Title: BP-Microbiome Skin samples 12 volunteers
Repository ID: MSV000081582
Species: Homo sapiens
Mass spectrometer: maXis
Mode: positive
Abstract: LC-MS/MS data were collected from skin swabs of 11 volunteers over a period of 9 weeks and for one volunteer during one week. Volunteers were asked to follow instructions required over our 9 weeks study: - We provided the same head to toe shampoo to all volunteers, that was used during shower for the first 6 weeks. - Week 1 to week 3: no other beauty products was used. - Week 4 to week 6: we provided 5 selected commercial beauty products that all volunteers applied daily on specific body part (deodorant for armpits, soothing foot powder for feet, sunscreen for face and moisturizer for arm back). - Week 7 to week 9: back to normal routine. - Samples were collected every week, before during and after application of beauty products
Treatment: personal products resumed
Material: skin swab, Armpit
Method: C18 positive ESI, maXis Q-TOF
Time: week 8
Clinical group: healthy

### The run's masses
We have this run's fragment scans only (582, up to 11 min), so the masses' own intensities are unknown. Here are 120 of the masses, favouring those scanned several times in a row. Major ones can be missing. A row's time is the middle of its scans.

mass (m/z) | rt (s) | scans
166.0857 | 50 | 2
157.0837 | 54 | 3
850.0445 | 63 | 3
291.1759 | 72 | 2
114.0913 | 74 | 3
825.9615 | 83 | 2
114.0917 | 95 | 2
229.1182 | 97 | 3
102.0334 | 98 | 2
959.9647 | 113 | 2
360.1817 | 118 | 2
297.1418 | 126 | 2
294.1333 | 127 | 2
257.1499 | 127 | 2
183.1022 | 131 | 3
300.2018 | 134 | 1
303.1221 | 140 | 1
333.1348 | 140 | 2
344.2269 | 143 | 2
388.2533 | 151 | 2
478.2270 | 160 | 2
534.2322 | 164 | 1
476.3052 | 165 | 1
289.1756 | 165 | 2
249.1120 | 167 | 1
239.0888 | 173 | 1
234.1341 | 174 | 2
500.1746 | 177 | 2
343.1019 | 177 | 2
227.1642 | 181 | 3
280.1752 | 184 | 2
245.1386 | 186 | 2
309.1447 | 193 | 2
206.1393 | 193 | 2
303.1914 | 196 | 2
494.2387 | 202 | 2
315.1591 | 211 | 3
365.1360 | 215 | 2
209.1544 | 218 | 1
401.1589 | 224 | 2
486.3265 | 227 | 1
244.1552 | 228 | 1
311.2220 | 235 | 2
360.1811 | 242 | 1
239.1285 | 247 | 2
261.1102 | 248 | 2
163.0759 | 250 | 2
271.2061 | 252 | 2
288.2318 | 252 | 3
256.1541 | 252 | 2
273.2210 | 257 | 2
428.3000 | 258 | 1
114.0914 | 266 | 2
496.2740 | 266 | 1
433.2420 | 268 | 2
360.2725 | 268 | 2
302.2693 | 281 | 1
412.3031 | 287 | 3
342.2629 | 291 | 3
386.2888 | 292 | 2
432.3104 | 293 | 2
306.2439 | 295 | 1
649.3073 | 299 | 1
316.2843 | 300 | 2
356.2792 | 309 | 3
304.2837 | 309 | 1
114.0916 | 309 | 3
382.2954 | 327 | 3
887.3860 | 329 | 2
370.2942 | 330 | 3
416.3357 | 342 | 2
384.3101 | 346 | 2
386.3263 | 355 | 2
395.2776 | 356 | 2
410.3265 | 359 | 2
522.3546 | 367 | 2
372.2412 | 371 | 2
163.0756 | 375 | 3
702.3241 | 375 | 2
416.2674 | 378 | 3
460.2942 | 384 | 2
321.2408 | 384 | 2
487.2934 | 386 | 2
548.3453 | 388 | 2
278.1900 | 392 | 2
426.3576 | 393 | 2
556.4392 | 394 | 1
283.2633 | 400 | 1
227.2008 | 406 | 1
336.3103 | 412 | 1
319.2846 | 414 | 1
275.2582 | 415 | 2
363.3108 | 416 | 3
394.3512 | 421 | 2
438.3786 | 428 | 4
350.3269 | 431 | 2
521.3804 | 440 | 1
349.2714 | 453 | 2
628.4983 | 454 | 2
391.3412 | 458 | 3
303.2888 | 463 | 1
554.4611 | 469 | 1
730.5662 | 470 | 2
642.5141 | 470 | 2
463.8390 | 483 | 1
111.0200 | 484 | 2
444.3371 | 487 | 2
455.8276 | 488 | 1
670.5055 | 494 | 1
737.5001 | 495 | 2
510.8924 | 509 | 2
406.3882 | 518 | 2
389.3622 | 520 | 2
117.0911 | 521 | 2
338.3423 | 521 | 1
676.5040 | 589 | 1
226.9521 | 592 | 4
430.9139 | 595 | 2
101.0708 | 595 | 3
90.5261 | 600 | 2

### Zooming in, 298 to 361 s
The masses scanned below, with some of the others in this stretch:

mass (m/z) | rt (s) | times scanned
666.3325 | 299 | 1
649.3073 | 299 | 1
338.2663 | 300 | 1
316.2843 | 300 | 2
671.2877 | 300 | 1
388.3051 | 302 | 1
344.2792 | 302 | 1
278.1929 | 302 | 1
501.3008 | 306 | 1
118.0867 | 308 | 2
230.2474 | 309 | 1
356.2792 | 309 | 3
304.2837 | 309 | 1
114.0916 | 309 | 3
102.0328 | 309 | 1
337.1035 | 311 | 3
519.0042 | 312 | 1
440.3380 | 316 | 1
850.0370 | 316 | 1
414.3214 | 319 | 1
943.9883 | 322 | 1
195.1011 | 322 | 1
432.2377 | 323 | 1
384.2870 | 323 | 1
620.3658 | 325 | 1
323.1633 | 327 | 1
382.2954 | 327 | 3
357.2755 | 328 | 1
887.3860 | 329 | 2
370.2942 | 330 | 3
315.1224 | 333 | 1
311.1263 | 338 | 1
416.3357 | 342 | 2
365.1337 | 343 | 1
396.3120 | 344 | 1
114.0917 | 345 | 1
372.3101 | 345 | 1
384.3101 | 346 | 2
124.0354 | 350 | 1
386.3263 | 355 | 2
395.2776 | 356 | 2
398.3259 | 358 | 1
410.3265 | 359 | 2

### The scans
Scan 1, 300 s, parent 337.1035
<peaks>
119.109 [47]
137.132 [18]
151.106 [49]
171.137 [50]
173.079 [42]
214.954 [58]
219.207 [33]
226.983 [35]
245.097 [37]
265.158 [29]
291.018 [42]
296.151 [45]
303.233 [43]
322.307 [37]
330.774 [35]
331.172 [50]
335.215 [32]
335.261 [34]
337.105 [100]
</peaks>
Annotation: Ion formula probably C18H18NaO5+. Another ion of the same compound would help confirm this. Some main peaks are unassigned, so the spectrum may be mixed.

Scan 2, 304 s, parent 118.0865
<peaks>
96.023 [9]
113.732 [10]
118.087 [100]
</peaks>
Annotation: Ion formula probably C5H12NO2+. A better scan would help confirm this.

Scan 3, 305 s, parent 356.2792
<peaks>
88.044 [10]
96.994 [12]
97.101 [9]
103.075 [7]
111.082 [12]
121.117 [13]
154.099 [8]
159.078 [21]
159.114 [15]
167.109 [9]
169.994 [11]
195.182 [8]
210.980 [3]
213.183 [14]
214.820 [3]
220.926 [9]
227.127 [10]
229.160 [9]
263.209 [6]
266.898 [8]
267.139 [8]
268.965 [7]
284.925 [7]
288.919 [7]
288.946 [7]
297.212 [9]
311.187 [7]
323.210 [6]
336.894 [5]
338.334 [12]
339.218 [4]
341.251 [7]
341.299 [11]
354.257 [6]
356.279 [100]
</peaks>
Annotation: Ion formula probably C20H38NO4+. A better scan would help confirm this.

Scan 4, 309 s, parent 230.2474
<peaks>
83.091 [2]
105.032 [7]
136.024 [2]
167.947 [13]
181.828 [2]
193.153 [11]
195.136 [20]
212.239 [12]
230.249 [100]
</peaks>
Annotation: Ion formula probably C14H32NO+.

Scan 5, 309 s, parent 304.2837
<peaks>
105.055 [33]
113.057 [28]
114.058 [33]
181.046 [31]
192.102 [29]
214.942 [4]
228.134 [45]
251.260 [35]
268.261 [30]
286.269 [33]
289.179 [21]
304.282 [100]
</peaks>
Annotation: Ion formula probably C17H38NO3+. A better scan would help confirm this.

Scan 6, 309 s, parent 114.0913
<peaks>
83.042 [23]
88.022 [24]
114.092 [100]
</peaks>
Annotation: Ion formula probably C6H12NO+. A better scan would help confirm this.

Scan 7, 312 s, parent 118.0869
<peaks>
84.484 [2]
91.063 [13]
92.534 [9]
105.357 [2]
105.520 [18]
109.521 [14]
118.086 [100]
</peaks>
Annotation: Ion formula probably C5H12NO2+. A better scan would help confirm this.

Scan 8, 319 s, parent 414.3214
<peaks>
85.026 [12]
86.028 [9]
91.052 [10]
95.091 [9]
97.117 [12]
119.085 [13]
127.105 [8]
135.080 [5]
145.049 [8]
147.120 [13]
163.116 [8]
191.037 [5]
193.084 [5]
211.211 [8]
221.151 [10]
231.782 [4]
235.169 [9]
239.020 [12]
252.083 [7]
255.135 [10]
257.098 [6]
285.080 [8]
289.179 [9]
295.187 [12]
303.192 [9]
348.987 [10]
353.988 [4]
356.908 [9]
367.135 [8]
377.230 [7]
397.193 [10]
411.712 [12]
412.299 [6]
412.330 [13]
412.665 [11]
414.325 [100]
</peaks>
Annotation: Ion formula probably C23H44NO5+. This spectrum alone may not be enough to confirm it.

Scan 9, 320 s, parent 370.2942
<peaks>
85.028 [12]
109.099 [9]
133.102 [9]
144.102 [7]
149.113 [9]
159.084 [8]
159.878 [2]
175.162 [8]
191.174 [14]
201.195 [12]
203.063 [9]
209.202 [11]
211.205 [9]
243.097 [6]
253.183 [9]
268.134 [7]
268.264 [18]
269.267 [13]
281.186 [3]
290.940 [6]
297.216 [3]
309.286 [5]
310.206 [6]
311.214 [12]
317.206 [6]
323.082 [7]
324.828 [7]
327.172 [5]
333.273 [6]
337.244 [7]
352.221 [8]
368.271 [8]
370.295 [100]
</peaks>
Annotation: Ion formula probably C21H40NO4+.

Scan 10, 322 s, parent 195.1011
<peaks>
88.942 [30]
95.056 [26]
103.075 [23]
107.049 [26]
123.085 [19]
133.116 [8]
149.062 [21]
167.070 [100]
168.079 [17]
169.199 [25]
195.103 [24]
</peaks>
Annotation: Ion formula probably C11H15O3+. (p = 0.82).
Annotated peaks: 103.075 = C5H11O2+ loss of C6H4O; 107.049 = C7H7O+ loss of C4H8O2; 167.070 = C9H11O3+ loss of C2H4; 195.103 = C11H15O3+ (precursor)
Possible structures for C11H14O3 [M+H]+ (probability): ethyl 3-ethyl-4-hydroxybenzoate, CCOC(=O)c1ccc(O)c(CC)c1, p=0.14; ethyl 3-oxotricyclo[3.3.0.02,8]octane-1-carboxylate, CCOC(=O)C12C3CCC1C2C(=O)C3, p=0.05; ethyl 3-(7-oxabicyclo[2.2.1]heptan-2-yl)prop-2-ynoate, CCOC(=O)C#CC1CC2CCC1O2, p=0.04; something else, p=0.77

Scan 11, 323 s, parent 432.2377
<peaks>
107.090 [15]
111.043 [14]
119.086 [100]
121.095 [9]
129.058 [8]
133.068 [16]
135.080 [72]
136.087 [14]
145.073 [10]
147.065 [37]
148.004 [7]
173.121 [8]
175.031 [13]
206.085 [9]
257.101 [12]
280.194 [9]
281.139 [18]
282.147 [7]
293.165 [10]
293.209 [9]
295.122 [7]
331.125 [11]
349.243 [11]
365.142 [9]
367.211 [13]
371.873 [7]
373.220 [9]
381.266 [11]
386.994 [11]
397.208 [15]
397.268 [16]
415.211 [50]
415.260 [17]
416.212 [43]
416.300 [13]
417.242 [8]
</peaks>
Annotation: Ion formula C24H34NO6+; adduct and structure open. (p = 0.94).
Annotated peaks: 111.043 = C6H7O2+; 119.086 = C9H11+; 135.080 = C9H11O+; 147.065 = C6H11O4+; 257.101 = C12H17O6+; 281.139 = C15H21O5+; 282.147 = C18H20NO2+; 293.209 = C18H29O3+; 367.211 = C20H31O6+ loss of C4H3N; 415.211 = C24H31O6+ loss of NH3

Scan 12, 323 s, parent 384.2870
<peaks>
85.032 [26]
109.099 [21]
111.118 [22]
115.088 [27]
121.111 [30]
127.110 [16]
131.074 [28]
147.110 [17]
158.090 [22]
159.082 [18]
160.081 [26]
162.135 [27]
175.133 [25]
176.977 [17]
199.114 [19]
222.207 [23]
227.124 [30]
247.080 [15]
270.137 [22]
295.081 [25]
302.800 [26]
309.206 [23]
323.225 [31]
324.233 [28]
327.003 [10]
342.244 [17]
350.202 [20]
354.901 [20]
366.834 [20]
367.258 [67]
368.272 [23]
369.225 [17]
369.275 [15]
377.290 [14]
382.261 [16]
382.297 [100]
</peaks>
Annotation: Ion formula C20H38N3O4+; adduct and structure open. A better scan would help confirm this. Some main peaks are unassigned, so the spectrum may be mixed.

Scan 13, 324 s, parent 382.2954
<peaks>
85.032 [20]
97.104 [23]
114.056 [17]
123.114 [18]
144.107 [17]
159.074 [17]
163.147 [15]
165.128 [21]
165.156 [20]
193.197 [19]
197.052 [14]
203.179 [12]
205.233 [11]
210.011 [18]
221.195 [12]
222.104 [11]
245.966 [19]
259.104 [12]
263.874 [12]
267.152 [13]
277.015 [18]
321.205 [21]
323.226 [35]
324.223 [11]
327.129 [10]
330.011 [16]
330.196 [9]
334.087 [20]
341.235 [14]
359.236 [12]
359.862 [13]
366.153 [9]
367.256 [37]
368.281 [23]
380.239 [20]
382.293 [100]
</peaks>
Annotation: Ion formula probably C22H40NO4+. Some main peaks are unassigned, so the spectrum may be mixed.

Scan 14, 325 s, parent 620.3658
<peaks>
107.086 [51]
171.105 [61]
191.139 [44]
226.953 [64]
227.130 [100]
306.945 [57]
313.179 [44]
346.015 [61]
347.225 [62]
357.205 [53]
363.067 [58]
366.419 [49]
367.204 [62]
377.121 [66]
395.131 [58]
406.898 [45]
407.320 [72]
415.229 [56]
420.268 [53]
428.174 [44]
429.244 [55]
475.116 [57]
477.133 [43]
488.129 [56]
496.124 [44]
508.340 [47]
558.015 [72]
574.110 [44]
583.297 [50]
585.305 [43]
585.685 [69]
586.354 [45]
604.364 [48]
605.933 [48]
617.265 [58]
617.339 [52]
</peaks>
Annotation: Ion formula C30H54NO12+; adduct and structure open. A better scan would help confirm this.

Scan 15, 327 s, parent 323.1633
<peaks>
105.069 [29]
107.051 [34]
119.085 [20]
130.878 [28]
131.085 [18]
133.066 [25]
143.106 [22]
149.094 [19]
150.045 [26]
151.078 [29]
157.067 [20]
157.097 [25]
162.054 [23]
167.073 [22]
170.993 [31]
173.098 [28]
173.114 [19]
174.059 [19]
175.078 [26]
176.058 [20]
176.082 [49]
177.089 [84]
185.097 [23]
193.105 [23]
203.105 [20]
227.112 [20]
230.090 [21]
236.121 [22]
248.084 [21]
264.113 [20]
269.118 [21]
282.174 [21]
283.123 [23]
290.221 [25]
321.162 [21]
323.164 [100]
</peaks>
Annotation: Ion formula C21H23O3+; adduct and structure open. A better scan would help confirm this. Some main peaks are unassigned, so the spectrum may be mixed.

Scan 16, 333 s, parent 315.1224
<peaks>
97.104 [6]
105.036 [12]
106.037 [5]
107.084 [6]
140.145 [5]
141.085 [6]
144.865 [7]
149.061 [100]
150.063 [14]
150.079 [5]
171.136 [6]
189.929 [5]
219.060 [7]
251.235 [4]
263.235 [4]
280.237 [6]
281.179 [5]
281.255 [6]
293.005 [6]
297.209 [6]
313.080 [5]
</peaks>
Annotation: Tentatively Diethylene glycol dibenzoate, O=C(OCCOCCOC(=O)c1ccccc1)c1ccccc1 or a related isomer (C18H18O5, [M+H]+). (p = 0.58).
Annotated peaks: 149.061 = C9H9O2+
Possible structures for C18H18O5 [M+H]+ (probability): Diethylene glycol dibenzoate, O=C(OCCOCCOC(=O)c1ccccc1)c1ccccc1, p=0.43; something else, p=0.57

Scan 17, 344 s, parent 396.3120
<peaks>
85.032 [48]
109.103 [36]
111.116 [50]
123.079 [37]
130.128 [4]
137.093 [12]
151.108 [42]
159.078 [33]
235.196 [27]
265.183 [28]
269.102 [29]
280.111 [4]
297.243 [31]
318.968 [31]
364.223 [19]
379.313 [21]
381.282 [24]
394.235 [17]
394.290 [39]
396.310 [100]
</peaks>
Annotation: Ion formula probably C23H42NO4+. A better scan would help confirm this. Some main peaks are unassigned, so the spectrum may be mixed.

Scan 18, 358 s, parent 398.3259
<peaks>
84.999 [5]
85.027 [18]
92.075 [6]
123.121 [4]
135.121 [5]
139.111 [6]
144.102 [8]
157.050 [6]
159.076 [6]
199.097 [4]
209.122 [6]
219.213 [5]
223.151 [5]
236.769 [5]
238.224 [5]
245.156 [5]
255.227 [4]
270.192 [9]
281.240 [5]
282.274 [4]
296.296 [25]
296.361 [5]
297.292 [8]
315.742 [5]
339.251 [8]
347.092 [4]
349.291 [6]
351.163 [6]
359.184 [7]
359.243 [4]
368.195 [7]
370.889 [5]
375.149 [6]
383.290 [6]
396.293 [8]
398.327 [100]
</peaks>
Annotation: Lipid: CAR 16:1 (C23H43NO4, [M+H]+).
Annotated peaks: 85.027 = C4H5O2+; 139.111 = C9H15O+; 144.102 = C7H14NO2+; 157.050 = C7H9O4+; 199.097 = C10H15O4+; 296.296 = C19H38NO+; 339.251 = C20H35O4+ loss of C3H9N; 398.327 = C23H44NO4+ (precursor)

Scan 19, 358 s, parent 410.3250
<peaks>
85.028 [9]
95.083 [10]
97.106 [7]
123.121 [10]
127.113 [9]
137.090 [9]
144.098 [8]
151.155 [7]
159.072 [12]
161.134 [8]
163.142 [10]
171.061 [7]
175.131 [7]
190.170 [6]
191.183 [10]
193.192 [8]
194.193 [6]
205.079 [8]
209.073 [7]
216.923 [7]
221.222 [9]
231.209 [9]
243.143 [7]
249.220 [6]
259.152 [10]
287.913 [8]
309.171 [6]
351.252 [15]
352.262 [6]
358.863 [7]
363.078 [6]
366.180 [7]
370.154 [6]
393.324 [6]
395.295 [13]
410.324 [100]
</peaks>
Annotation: Ion formula probably C24H44NO4+. A better scan would help confirm this.

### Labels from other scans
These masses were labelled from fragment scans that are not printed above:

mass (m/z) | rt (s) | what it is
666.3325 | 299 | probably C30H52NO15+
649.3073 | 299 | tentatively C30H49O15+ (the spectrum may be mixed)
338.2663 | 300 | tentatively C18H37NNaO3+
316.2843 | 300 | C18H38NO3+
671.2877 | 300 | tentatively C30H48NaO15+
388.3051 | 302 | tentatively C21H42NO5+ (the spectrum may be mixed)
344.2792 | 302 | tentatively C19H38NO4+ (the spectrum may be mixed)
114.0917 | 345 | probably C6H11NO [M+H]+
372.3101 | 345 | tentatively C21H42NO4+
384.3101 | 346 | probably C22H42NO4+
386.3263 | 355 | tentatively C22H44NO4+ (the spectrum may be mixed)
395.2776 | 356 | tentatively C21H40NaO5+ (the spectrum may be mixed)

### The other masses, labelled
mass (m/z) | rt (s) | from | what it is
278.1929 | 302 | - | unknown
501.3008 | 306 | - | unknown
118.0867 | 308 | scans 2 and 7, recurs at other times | tentatively C5H12NO2+ (perhaps background, or a peak's tail)
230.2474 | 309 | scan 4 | tentatively C14H32NO+
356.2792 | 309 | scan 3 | tentatively C20H38NO4+
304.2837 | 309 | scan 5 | tentatively C17H38NO3+
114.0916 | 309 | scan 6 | tentatively C6H12NO+
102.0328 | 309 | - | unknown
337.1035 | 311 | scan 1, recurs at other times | tentatively C18H18NaO5+ (the spectrum may be mixed) (perhaps background, or a peak's tail)
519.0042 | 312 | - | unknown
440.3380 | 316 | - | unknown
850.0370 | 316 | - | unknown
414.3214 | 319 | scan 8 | tentatively C23H44NO5+
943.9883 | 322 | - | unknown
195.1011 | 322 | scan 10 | tentatively C11H15O3+
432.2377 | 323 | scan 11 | C24H34NO6+
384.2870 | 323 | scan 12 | probably C20H38N3O4+ (the spectrum may be mixed)
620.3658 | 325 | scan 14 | probably C30H54NO12+
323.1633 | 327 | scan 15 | probably C21H23O3+ (the spectrum may be mixed)
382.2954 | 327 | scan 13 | tentatively C22H40NO4+ (the spectrum may be mixed)
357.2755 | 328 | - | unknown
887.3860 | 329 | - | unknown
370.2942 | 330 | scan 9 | tentatively C21H40NO4+
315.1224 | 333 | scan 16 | tentatively Diethylene glycol dibenzoate or an isomer, C18H18O5 [M+H]+, usually a lab contaminant
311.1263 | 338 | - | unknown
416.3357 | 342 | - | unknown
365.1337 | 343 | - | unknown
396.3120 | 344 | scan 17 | tentatively C23H42NO4+ (the spectrum may be mixed)
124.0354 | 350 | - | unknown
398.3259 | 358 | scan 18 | CAR 16:1, C23H43NO4 [M+H]+
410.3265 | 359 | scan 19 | tentatively C24H44NO4+